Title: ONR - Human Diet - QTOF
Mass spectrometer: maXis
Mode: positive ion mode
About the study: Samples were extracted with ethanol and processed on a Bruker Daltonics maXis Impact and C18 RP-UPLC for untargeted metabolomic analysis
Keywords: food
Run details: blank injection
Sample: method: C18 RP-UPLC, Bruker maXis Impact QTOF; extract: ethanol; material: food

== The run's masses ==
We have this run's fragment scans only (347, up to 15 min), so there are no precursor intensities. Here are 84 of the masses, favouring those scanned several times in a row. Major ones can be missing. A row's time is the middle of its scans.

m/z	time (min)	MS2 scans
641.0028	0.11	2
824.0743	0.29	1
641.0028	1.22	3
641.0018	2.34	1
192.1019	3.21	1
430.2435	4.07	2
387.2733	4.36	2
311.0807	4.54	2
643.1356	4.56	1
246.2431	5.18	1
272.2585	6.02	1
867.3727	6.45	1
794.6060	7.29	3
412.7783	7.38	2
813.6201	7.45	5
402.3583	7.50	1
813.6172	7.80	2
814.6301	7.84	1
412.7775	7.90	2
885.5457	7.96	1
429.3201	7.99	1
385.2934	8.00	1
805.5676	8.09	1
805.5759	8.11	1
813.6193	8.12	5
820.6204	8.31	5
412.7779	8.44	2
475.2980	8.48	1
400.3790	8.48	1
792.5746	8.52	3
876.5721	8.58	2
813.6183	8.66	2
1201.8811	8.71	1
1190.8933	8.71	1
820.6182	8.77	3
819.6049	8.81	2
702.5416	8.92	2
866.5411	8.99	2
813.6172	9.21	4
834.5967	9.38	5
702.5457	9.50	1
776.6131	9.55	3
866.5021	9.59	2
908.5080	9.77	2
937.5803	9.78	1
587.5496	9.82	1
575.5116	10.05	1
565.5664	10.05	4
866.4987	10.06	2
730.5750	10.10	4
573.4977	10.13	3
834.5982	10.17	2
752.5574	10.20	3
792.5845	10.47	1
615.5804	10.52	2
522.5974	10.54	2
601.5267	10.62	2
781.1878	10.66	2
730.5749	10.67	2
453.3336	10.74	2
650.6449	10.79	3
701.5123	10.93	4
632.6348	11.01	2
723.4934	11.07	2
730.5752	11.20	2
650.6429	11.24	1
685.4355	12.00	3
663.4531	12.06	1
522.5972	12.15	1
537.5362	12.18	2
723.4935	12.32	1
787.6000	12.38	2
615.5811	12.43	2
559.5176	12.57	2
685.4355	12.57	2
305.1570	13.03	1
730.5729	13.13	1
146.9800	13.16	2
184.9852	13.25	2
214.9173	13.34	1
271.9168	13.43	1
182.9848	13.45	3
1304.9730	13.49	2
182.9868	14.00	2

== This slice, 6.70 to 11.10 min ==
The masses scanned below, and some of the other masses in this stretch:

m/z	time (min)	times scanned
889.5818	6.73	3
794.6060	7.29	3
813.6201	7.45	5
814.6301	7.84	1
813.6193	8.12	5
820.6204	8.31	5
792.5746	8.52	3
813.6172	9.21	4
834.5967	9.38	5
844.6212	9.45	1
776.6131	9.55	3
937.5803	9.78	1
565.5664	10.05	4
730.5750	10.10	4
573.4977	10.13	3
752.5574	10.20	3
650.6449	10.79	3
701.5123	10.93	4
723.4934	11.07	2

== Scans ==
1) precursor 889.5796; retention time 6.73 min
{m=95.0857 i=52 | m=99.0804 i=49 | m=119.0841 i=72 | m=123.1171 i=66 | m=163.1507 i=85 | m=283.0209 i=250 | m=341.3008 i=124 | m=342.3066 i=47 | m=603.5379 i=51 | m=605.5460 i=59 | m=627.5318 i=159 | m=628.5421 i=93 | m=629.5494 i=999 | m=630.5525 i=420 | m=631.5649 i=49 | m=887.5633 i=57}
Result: Tentatively the lipid PI 38:3 (C47H85O13P, [M+H]+). (p = 0.57).
Fragment ions:
- 95.0857 = C7H11+
- 99.0804 = C6H11O+
- 123.1171 = C9H15+
- 283.0209 = C8H12O9P+
- 629.5494 = C41H73O4+
- 631.5649 = C41H75O4+

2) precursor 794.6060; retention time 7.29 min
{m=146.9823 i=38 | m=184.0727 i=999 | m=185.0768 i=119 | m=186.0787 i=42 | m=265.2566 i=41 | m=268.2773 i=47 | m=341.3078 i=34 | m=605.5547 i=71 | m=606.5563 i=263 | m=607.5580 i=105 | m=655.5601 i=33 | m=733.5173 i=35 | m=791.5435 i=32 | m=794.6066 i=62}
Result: Probably PC O-38:5, C46H84NO7P, as [M+H]+. A better scan would help confirm this. (p = 0.82).
Fragment ions:
- 606.5563 = C35H77NO4P+
- 794.6066 = precursor

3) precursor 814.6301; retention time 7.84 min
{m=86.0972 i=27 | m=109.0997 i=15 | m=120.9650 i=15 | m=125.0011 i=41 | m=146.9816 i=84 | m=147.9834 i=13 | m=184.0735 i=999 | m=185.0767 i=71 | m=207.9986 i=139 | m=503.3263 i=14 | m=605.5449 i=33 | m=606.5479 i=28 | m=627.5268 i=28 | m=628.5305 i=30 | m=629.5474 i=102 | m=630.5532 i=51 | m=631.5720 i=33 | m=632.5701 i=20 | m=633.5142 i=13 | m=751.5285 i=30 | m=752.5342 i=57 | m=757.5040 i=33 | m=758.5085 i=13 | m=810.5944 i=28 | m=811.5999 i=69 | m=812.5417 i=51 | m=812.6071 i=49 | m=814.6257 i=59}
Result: Likely formula C46H88NO8P ([M+H]+, ion C46H89NO8P+). (p = 0.89) Class: Glycerophospholipids.

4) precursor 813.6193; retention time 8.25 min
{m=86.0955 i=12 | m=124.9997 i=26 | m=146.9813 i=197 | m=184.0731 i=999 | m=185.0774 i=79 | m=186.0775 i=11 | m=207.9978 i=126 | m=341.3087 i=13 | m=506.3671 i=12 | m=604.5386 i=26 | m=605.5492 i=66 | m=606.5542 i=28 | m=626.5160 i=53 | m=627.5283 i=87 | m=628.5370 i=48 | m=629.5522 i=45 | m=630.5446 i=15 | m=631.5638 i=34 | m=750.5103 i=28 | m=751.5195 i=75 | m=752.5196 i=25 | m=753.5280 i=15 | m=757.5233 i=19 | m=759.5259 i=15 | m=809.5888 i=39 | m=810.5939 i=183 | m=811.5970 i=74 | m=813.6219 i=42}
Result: Lipid PC 38:3 (C46H86NO8P, [M+H]+); chains and positions are not fixed. The selected precursor is its M+1 isotope peak. (p = 0.91)

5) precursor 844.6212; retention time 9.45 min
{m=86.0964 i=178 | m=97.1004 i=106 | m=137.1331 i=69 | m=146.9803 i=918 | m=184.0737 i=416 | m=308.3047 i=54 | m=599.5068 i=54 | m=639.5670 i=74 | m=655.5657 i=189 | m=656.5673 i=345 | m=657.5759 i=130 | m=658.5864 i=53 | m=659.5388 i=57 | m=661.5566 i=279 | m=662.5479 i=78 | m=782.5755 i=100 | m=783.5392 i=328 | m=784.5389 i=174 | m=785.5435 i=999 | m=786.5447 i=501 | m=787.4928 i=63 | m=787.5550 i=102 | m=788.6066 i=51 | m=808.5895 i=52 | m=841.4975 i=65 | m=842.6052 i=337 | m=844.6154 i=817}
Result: Probably PC O-40:5, C48H88NO7P, as [M+Na]+. Another ion of the same compound would help confirm this. (p = 0.70).
Fragment ions:
- 86.0964 = C5H12N+
- 97.1004 = C7H13+
- 137.1331 = C10H17+
- 639.5670 = C41H76NaO3+
- 661.5566 = C45H73O3+
- 785.5435 = C45H79NaO7P+ (loss of C3H9N)
- 844.6154 = precursor

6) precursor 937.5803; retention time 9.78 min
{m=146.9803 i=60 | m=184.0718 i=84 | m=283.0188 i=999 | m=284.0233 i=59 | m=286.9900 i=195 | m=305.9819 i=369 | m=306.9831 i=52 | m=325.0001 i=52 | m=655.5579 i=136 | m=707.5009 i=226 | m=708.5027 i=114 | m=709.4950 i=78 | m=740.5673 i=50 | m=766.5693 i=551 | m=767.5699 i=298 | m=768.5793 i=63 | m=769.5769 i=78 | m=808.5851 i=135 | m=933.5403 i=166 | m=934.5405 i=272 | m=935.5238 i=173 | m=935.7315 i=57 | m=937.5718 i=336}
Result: Tentatively the lipid PI 40:4 (C49H87O13P, [M+Na]+). (p = 0.51).
Fragment ions:
- 283.0188 = C6H13NaO9P+
- 709.4950 = C42H71NaO5P+
- 937.5718 = precursor

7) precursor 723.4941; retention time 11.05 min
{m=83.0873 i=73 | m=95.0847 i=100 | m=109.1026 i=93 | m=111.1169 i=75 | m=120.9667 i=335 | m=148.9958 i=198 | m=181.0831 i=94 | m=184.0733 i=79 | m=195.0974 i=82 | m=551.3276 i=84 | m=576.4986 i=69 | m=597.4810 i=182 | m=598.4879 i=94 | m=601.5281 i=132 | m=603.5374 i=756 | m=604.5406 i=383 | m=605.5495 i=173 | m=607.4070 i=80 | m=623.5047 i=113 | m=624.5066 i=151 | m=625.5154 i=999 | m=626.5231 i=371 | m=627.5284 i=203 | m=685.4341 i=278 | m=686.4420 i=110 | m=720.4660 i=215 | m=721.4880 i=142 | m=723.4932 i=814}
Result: Ion formula C39H73NaO8P+; adduct and structure open. Another ion of the same compound would help confirm this.

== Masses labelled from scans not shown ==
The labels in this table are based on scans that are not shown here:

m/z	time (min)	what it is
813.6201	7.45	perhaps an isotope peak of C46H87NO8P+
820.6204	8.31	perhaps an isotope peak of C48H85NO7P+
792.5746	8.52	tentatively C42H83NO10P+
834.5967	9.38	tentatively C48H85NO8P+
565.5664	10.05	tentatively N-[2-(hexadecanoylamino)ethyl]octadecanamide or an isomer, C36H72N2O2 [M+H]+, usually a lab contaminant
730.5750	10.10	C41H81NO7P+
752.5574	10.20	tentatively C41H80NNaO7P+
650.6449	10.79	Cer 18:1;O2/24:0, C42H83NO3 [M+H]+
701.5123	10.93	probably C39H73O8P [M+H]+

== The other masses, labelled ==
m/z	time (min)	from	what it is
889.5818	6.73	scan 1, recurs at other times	tentatively PI 38:3, C47H85O13P [M+H]+ (perhaps background, or a peak's tail)
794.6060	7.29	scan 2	likely PC O-38:5, C46H84NO7P [M+H]+
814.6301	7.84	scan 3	probably C46H88NO8P [M+H]+
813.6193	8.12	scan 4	perhaps an isotope peak of C46H87NO8P+
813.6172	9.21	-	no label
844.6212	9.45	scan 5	likely PC O-40:5, C48H88NO7P [M+Na]+
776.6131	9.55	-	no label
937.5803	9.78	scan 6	tentatively PI 40:4, C49H87O13P [M+Na]+
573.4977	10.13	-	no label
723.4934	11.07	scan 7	probably C39H73NaO8P+